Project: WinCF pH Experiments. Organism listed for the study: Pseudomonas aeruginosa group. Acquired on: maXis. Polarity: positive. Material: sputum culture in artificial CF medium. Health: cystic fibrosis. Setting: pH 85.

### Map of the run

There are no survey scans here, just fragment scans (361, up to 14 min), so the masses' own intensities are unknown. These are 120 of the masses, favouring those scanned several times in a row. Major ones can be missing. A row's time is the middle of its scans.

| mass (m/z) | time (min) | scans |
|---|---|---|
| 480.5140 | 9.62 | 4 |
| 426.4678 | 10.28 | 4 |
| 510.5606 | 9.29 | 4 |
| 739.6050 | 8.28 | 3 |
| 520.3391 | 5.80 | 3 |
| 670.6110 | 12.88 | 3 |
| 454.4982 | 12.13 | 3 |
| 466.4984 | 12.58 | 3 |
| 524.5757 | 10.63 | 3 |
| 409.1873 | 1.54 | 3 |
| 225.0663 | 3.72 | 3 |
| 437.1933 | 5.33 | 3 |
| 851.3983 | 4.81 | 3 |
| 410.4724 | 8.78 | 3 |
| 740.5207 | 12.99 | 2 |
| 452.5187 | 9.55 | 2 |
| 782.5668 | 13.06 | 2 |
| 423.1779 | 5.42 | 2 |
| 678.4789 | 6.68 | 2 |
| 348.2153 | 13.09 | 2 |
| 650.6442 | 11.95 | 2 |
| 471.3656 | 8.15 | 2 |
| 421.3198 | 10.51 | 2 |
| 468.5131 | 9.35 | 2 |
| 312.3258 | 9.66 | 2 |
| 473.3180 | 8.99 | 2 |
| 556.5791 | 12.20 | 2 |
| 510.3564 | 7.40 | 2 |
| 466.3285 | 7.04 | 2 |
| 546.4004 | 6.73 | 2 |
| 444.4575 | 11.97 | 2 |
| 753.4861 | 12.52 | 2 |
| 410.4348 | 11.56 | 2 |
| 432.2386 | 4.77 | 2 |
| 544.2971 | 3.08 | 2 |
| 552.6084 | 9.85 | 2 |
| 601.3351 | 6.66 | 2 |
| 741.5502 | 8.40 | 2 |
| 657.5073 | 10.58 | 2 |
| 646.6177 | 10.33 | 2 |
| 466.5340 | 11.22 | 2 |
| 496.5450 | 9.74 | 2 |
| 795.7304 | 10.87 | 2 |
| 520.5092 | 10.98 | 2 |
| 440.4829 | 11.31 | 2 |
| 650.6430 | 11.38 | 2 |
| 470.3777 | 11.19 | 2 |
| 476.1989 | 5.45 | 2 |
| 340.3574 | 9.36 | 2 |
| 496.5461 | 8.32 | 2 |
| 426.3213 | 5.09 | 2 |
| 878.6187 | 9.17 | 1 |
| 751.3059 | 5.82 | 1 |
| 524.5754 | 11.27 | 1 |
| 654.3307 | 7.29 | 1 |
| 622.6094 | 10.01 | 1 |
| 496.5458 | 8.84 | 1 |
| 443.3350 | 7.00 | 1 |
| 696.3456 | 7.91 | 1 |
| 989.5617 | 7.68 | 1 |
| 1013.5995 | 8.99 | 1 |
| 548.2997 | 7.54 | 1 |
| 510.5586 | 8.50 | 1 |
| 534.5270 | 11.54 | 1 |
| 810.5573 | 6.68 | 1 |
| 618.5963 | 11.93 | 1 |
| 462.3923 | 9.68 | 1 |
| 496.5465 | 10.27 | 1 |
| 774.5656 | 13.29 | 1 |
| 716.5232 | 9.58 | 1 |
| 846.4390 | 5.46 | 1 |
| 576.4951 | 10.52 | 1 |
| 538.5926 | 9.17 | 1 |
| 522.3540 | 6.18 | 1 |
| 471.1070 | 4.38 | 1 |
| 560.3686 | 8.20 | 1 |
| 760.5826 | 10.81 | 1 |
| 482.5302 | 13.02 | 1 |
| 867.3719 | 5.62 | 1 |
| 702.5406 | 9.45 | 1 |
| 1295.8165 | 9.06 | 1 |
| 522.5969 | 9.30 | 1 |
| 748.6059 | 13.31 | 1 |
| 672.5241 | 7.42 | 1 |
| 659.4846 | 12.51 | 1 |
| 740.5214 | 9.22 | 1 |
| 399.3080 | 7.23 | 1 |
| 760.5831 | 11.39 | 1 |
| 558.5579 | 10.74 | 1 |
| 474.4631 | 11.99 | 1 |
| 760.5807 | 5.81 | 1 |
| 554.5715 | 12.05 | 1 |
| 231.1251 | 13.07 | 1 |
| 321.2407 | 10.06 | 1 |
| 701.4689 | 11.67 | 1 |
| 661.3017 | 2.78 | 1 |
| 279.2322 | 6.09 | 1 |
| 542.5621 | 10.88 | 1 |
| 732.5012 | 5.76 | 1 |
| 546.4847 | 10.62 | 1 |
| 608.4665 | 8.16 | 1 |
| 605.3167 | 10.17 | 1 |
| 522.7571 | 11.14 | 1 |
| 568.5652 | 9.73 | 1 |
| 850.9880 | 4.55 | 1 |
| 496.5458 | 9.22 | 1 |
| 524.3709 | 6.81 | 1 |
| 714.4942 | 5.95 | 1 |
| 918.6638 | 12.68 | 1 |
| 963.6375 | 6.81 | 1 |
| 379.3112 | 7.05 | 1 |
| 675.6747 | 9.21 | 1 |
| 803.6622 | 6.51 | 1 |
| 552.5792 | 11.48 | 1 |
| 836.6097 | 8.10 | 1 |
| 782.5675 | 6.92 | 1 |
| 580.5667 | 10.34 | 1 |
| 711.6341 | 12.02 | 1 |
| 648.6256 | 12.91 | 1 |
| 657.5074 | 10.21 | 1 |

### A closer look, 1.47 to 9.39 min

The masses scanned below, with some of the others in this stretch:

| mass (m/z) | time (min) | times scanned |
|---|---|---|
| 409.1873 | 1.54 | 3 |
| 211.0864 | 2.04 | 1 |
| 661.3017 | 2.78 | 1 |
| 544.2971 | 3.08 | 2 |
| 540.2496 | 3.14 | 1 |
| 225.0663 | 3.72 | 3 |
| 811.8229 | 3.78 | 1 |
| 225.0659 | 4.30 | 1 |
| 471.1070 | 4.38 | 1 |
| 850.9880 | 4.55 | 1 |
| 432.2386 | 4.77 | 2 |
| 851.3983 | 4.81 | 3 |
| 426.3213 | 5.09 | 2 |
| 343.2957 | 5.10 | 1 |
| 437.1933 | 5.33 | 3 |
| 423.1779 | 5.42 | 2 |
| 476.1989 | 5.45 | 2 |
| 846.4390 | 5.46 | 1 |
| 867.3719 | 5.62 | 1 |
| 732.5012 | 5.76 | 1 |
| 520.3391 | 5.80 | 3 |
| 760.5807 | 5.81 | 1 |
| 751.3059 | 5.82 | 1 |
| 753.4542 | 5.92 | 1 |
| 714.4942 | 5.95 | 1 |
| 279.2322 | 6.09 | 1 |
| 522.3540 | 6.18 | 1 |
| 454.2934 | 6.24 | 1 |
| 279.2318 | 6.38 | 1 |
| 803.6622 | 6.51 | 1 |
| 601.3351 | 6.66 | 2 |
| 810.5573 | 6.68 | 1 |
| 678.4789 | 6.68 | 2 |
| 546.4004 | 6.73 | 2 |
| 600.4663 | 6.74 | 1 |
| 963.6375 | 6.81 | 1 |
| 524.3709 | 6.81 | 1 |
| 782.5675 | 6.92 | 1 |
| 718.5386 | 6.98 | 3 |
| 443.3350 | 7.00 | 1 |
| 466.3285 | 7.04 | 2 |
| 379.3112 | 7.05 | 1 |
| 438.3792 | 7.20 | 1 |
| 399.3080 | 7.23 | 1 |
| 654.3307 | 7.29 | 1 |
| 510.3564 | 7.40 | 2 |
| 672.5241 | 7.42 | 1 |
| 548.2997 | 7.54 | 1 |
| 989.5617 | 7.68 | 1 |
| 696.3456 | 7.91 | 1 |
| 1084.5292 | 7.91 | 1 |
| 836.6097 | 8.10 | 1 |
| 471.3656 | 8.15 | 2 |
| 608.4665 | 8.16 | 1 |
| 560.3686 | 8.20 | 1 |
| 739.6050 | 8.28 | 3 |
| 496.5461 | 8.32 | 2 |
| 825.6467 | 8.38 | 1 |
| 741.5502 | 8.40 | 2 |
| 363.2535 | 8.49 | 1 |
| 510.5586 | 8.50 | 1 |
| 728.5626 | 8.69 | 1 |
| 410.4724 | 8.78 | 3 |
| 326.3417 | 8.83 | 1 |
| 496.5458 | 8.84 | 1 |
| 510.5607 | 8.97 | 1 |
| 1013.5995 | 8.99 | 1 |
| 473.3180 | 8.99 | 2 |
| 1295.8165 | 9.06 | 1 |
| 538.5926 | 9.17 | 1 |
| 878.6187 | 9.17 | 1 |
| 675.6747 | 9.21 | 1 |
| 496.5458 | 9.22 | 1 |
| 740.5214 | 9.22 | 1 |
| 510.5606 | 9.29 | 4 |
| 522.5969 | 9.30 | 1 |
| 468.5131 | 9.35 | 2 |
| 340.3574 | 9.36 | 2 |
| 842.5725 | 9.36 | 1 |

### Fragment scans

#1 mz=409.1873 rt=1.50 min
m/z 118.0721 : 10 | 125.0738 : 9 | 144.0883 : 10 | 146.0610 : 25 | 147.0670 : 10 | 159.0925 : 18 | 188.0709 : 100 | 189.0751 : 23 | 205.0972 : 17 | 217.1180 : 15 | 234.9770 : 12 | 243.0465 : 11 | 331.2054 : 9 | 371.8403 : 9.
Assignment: Ion C22H25N4O4+, likely [M+H]+ of C22H24N4O4; structure open.
Peak formulas, by exact mass:
  159.0925 = C10H11N2+
  188.0709 = C11H10NO2+
  205.0972 = C11H13N2O2+
  217.1180 = C9H17N2O4+ (loss of C13H8N2)

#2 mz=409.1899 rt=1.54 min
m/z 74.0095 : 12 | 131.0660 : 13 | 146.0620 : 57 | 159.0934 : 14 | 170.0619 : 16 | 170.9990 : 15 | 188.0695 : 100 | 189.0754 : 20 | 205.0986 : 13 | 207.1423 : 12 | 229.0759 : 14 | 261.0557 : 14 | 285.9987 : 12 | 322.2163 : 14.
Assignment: Tentative composition C22H30KN2O3+.

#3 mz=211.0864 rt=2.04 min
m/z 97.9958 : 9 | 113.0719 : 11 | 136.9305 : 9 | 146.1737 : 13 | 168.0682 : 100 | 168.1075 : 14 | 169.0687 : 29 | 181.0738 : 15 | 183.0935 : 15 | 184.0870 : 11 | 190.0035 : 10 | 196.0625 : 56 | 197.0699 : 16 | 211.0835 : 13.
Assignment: Ion C13H11N2O+, likely [M+H]+ of C13H10N2O; structure open.
Peak formulas, by exact mass:
  168.0682 = C11H8N2+•
  196.0625 = C12H8N2O+•
  197.0699 = C12H9N2O+ (loss of CH2)
Ranked candidates:
  32% Pyocyanin, C[n+]1c2ccccc2nc2c([O-])cccc21 as [M+H]+
  17% C[n+]1c2ccccc2nc2cc(O)ccc21 as [M]+
  11% 1-Methoxyphenazine, COc1cccc2nc3ccccc3nc12 as [M+H]+
  40% something else

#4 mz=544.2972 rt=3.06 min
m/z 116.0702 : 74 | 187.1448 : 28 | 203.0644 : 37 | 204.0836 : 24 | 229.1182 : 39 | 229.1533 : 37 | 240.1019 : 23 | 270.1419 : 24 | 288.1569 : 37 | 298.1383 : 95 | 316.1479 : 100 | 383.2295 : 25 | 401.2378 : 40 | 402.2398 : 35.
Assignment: Tentative composition C24H42N5O9+.
Peak formulas, by exact mass:
  116.0702 = C5H10NO2+
  187.1448 = C9H19N2O2+
  203.0644 = C5H9N5O4+•
  229.1182 = C10H17N2O4+
  240.1019 = C15H14NO2+
  298.1383 = C13H20N3O5+
  401.2378 = C18H33N4O6+ (loss of C6H9NO3)
  402.2398 = C22H32N3O4+

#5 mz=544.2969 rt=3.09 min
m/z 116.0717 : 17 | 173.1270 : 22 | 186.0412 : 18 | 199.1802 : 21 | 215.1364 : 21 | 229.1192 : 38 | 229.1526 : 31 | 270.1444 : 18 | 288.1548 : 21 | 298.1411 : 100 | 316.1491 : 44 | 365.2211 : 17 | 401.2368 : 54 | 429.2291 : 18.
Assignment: Formula: undetermined. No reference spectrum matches.

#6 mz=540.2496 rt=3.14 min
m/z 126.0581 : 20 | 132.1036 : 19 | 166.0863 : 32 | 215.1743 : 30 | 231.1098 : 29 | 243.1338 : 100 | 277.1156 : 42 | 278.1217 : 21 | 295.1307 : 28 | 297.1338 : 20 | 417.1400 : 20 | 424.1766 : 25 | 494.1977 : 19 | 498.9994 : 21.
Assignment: Formula: undetermined. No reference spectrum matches.

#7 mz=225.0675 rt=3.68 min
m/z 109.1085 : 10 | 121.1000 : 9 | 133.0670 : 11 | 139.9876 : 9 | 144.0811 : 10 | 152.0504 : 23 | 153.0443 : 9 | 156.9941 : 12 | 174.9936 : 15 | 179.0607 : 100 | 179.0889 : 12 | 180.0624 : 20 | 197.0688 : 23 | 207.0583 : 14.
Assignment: Ion formula C13H9N2O2+; adduct and structure open. A better scan would help confirm this.

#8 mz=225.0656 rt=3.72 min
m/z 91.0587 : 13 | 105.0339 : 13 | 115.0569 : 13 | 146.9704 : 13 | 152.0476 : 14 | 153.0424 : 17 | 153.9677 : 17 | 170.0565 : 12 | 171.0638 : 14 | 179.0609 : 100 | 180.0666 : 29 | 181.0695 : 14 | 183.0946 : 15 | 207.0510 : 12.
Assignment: [M+H]+ of C13H8N2O2; best candidate, uncertain: phenazine-1-carboxylic acid, O=C(O)c1cccc2nc3ccccc3nc12. Much of the strong signal is not assigned to this ion.

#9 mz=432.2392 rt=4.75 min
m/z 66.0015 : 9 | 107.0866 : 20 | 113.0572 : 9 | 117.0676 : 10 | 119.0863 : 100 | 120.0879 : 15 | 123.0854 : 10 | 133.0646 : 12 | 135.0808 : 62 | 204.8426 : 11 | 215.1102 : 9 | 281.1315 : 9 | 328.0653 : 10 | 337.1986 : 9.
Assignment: Ion formula C24H34NO6+; adduct and structure open.
Peak formulas, by exact mass:
  119.0863 = C9H11+
  133.0646 = C9H9O+
  135.0808 = C9H11O+
  337.1986 = C19H29O5+ (loss of C5H5NO)

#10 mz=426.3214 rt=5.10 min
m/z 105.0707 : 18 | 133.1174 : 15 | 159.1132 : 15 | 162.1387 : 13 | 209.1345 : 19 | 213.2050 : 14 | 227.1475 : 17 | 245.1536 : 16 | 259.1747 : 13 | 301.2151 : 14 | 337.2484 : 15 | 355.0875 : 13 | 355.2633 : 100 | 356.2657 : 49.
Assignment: Likely cholic acid, CC(CCC(=O)O)C1CCC2C3C(O)CC4CC(O)CCC4(C)C3CC(O)C12C or a close isomer (C24H40O5, [M+NH4]+). Much of the strong signal is not assigned to this ion.

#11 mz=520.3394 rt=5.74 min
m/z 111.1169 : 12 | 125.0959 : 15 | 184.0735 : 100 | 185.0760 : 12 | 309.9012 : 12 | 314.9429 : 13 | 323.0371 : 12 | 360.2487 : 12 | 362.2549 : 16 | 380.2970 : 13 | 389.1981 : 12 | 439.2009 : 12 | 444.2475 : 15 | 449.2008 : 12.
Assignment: Tentative composition C26H51NO7P+.

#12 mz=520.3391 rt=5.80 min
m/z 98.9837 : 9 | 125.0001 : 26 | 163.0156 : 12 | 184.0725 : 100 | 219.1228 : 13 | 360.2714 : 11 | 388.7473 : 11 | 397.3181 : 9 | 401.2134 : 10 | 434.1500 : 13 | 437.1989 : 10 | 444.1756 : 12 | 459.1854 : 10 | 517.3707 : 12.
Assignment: A weak lead: LPC 18:2, C26H50NO7P, [M+H]+.
Peak formulas, by exact mass:
  98.9837 = H4O4P+
  125.0001 = C2H6O4P+
  163.0156 = C5H8O4P+
  184.0725 = C5H15NO4P+

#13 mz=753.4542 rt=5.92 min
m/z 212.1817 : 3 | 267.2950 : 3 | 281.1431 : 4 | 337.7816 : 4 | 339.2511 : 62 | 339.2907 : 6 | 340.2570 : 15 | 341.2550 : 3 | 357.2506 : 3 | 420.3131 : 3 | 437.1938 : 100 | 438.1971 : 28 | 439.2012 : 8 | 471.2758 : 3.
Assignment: Tentative composition C42H66NaO10+.
Peak formulas, by exact mass:
  339.2907 = C21H39O3+
  437.1938 = C24H30NaO6+

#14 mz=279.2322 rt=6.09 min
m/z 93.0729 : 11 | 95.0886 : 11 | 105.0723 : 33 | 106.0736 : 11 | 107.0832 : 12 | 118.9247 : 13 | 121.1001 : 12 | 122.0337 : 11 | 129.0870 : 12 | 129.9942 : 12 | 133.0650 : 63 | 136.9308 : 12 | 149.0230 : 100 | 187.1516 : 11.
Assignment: Tentative composition C18H31O2+. Much of the strong signal is not assigned to this ion.

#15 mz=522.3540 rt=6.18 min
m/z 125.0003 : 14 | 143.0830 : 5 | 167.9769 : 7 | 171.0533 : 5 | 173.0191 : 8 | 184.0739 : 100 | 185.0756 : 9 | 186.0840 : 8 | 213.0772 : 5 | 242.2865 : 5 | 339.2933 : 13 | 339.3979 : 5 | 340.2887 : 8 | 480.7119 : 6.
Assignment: Ion formula C26H53NO7P+; adduct and structure open.
Peak formulas, by exact mass:
  125.0003 = C2H6O4P+
  184.0739 = C5H15NO4P+
  339.2933 = C24H37N+•
  339.3979 = C24H51+ (loss of C2H2NO7P)

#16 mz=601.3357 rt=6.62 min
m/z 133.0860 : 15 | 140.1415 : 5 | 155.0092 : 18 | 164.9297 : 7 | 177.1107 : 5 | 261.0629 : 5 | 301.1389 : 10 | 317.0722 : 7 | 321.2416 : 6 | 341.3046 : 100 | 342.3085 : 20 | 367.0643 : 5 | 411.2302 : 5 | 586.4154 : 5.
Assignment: Likely the lipid LPI 18:0 (C27H53O12P, [M+H]+).
Peak formulas, by exact mass:
  133.0860 = C6H13O3+
  155.0092 = C3H8O5P+
  301.1389 = C11H26O7P+
  321.2416 = C20H33O3+
  341.3046 = C21H41O3+

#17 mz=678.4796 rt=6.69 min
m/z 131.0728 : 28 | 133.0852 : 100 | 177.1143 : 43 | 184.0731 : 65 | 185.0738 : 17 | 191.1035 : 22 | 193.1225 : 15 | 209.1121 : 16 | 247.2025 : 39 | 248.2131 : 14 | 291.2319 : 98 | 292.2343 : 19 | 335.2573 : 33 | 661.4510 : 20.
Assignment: Precursor loses NH3 to 661.4510. Formula: undetermined. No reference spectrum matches.

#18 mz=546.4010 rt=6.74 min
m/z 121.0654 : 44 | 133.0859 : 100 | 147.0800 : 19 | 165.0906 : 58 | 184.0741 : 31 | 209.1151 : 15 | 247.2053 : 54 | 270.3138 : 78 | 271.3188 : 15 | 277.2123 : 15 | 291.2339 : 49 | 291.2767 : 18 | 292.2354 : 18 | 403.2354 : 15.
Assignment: By mass alone: 121.0654 C8H9O+. Formula: undetermined. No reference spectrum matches.

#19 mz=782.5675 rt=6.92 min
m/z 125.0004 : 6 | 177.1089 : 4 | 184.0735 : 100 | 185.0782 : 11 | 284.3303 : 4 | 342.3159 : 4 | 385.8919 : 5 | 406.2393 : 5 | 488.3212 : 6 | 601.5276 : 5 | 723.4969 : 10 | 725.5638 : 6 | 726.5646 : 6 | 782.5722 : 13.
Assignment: Ion C44H81NO8P+, likely [M+H]+ of C44H80NO8P; structure open.
Peak formulas, by exact mass:
  125.0004 = C2H6O4P+
  184.0735 = C5H15NO4P+
  284.3303 = C19H42N+
  342.3159 = C24H40N+
  406.2393 = C26H32NO3+
  723.4969 = C41H72O8P+ (loss of C3H9N)
  782.5722 = C44H81NO8P+ precursor

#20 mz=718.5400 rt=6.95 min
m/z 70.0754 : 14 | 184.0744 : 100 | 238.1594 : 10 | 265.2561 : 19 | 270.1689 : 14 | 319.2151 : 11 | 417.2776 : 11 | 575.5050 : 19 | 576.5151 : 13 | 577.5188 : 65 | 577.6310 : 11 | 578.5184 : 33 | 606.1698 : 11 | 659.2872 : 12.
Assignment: Ion formula C39H77NO8P+; adduct and structure open.
Peak formulas, by exact mass:
  238.1594 = C17H20N+
  270.1689 = C14H24NO4+
  319.2151 = C19H29NO3+•
  417.2776 = C22H42O5P+
  575.5050 = C37H67O4+
  577.5188 = C37H69O4+ (loss of C2H8NO4P)

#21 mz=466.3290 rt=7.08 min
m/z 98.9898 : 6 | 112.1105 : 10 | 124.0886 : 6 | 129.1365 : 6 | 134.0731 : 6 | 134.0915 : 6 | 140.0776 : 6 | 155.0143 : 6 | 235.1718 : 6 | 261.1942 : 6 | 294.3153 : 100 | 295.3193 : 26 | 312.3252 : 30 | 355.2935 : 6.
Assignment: Likely the lipid LPE O-18:1 (C23H48NO6P, [M+H]+).
Peak formulas, by exact mass:
  294.3153 = C20H40N+ (loss of C3H9O6P)
  312.3252 = C20H42NO+ (loss of C3H7O5P)

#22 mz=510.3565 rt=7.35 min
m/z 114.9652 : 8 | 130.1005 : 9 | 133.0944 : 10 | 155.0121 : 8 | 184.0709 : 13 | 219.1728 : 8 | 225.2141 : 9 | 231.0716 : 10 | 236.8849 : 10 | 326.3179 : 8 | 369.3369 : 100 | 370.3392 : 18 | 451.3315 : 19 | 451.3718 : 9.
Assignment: Ion formula C25H53NO7P+; adduct and structure open. Likely class: Glycerophospholipids.
Peak formulas, by exact mass:
  219.1728 = C15H23O+
  369.3369 = C23H45O3+ (loss of C2H8NO4P)

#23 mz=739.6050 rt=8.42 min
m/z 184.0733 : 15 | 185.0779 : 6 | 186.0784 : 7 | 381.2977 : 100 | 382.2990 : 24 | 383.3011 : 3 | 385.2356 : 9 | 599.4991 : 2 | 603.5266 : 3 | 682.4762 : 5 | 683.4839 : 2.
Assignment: Ion formula C42H84NaO8+; adduct and structure open.

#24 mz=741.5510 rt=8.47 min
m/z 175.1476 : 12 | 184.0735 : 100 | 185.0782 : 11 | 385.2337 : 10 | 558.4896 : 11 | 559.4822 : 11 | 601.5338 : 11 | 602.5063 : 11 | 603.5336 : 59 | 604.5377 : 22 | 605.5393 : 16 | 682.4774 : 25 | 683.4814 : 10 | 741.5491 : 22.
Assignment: Precursor loses C3H9N to 682.4774. Formula: undetermined. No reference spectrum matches.

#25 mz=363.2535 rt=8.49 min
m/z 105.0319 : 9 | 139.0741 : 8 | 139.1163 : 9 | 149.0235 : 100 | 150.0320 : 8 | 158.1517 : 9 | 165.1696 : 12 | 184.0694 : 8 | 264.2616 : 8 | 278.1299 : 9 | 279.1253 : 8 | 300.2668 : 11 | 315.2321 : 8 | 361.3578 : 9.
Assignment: Tentative composition C22H35O4+.
Peak formulas, by exact mass:
  139.0741 = C8H11O2+
  149.0235 = C8H5O3+
  315.2321 = C21H31O2+ (loss of CH4O2)

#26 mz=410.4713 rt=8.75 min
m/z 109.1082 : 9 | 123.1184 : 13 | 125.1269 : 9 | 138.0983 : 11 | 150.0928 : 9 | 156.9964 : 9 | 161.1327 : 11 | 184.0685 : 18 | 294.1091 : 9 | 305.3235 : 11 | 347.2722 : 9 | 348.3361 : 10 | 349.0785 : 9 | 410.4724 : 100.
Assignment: Tentative composition C28H60N+.

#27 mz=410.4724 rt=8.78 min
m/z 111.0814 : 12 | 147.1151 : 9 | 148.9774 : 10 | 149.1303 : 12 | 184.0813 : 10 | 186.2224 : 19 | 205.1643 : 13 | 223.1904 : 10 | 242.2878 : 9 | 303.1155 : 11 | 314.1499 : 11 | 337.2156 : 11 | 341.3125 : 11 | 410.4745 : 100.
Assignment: Tentative composition C28H60N+.

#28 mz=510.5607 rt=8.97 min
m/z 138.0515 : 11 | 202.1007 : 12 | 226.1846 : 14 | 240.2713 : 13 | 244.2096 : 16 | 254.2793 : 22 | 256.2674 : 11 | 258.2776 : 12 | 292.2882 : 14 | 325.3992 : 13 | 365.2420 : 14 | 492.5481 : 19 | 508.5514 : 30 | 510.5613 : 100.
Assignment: Tentative composition C34H72NO+. Much of the strong signal is not assigned to this ion.

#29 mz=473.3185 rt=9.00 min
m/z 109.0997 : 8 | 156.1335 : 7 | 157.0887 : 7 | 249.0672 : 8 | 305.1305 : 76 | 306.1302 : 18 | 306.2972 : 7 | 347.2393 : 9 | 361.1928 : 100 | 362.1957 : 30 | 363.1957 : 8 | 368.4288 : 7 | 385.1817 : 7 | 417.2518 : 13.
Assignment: Tentative composition C31H41N2O2+. Another ion of the same compound would help confirm this.

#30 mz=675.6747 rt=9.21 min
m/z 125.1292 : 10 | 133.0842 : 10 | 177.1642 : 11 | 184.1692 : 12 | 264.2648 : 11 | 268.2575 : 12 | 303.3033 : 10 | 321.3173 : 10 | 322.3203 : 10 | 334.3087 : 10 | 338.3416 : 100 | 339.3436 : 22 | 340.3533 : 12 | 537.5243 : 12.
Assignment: Possibly a dimer of the ion at 338.3416. Candidate ion formulas, none certain: C44H87N2O2+ 0.11. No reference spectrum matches.

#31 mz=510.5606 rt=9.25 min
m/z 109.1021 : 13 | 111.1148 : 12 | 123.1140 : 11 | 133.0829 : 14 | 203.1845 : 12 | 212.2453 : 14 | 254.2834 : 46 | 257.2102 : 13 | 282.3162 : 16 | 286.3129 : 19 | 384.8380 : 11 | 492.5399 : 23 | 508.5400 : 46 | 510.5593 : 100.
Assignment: Tentative composition C34H72NO+.

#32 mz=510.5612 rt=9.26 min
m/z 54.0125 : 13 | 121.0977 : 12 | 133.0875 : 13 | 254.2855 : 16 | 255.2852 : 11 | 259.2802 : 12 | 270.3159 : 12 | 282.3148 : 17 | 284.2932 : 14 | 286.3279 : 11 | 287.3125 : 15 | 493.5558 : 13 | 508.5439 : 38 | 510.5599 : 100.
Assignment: Tentative composition C34H72NO+.

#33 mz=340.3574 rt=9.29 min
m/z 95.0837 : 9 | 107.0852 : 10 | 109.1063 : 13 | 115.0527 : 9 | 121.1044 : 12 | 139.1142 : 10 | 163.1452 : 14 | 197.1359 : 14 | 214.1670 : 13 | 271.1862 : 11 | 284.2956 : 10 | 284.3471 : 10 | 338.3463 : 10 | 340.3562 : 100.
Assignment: Tentative composition C22H46NO+. A better scan would help confirm this.

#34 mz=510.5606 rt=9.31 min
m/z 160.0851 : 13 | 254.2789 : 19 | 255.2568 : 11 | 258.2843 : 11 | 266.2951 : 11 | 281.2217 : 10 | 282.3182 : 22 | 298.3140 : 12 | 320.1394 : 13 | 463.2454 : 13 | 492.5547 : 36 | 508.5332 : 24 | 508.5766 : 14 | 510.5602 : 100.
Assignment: Tentative composition C34H72NO+.

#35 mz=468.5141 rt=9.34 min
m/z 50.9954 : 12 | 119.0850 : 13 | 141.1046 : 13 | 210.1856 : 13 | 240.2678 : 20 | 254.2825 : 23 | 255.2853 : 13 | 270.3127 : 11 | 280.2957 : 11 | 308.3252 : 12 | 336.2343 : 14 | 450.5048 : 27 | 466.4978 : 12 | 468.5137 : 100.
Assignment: Tentative composition C31H66NO+.

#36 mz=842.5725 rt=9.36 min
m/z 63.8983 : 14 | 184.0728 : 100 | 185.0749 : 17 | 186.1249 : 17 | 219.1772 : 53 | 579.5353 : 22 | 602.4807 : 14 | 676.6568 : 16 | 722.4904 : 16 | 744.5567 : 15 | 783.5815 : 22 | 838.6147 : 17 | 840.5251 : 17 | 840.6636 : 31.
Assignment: Precursor ion composition C49H81NO8P+; no structure assigned.
Peak formulas, by exact mass:
  184.0728 = C5H15NO4P+
  579.5353 = C37H71O4+
  722.4904 = C44H69NO5P+ (loss of C5H12O3)

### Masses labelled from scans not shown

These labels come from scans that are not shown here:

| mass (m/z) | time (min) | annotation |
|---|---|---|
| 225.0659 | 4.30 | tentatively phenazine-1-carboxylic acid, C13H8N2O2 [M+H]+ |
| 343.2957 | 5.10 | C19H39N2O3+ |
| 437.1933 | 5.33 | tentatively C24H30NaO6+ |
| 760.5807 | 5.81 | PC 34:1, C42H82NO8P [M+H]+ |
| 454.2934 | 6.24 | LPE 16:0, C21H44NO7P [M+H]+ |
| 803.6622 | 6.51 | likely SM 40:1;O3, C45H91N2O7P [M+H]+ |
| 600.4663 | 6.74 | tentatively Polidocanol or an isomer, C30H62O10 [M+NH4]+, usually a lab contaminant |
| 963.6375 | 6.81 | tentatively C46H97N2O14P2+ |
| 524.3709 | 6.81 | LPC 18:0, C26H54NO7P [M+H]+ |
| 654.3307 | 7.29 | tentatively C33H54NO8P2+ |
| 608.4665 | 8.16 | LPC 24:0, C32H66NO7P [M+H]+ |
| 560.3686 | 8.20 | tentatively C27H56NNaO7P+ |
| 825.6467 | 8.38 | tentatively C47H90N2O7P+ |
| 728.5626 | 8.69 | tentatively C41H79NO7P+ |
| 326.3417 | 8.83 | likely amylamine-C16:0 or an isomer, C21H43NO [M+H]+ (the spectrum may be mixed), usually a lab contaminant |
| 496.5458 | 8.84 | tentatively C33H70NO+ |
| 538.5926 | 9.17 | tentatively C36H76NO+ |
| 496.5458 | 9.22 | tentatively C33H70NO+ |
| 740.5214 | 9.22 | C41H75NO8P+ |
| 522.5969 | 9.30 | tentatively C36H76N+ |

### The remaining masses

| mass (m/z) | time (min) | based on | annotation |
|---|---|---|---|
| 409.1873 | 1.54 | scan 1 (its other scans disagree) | probably C22H24N4O4 [M+H]+ |
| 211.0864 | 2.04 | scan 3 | probably C13H10N2O [M+H]+ |
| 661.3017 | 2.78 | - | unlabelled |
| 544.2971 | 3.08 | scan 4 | tentatively C24H42N5O9+ |
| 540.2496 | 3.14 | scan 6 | unlabelled |
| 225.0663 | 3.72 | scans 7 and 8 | tentatively phenazine-1-carboxylic acid, C13H8N2O2 [M+H]+ (the spectrum may be mixed) |
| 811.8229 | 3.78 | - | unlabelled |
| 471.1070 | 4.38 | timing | probably [2M+Na]+ of the molecule that gives 225.0659 (tentatively phenazine-1-carboxylic acid) |
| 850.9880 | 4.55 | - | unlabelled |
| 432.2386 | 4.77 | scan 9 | C24H34NO6+ |
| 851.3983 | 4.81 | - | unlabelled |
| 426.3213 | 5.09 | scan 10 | likely cholic acid or an isomer, C24H40O5 [M+NH4]+ (the spectrum may be mixed) |
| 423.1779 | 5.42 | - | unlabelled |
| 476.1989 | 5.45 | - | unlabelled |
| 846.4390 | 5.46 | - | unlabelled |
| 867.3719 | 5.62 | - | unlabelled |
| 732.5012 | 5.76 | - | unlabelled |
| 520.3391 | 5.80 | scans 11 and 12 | tentatively LPC 18:2, C26H50NO7P [M+H]+ |
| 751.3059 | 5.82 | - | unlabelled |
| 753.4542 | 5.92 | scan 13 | tentatively C42H66NaO10+ |
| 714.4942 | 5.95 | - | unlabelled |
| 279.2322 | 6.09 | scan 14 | tentatively C18H31O2+ (the spectrum may be mixed) |
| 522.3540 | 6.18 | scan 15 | C26H53NO7P+ |
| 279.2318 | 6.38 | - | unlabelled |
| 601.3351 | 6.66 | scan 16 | likely LPI 18:0, C27H53O12P [M+H]+ |
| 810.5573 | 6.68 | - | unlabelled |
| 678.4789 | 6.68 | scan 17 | unlabelled |
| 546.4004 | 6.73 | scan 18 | unlabelled |
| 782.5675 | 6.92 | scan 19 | probably C44H80NO8P [M+H]+ |
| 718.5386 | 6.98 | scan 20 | C39H77NO8P+ |
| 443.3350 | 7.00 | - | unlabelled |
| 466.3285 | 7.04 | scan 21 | likely LPE O-18:1, C23H48NO6P [M+H]+ |
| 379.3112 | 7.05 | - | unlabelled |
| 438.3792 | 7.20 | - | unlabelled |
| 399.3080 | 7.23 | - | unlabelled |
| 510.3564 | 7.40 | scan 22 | C25H53NO7P+ |
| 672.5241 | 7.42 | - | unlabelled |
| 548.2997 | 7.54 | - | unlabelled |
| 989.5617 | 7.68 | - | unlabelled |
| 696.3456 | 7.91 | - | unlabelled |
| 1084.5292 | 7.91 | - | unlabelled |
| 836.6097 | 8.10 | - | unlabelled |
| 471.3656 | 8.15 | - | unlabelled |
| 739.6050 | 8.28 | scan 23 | C42H84NaO8+ |
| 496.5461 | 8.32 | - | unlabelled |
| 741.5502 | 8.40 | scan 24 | unlabelled |
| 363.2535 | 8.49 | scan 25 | tentatively C22H35O4+ |
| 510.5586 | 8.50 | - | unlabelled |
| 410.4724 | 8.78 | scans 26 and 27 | tentatively C28H60N+ |
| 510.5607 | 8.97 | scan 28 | tentatively C34H72NO+ (the spectrum may be mixed) |
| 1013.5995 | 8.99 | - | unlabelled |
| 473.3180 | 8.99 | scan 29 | tentatively C31H41N2O2+ |
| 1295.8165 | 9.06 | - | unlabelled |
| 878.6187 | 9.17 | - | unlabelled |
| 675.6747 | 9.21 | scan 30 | unlabelled |
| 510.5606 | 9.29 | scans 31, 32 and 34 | tentatively C34H72NO+ |
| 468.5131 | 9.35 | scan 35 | tentatively C31H66NO+ |
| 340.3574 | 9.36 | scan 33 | tentatively C22H46NO+ |
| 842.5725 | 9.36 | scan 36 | C49H81NO8P+ |

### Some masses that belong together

- At 4.30 min, 2 masses probably come from one molecule, tentatively phenazine-1-carboxylic acid (C13H8N2O2): 225.0659 [M+H]+ and 471.1070 [2M+Na]+.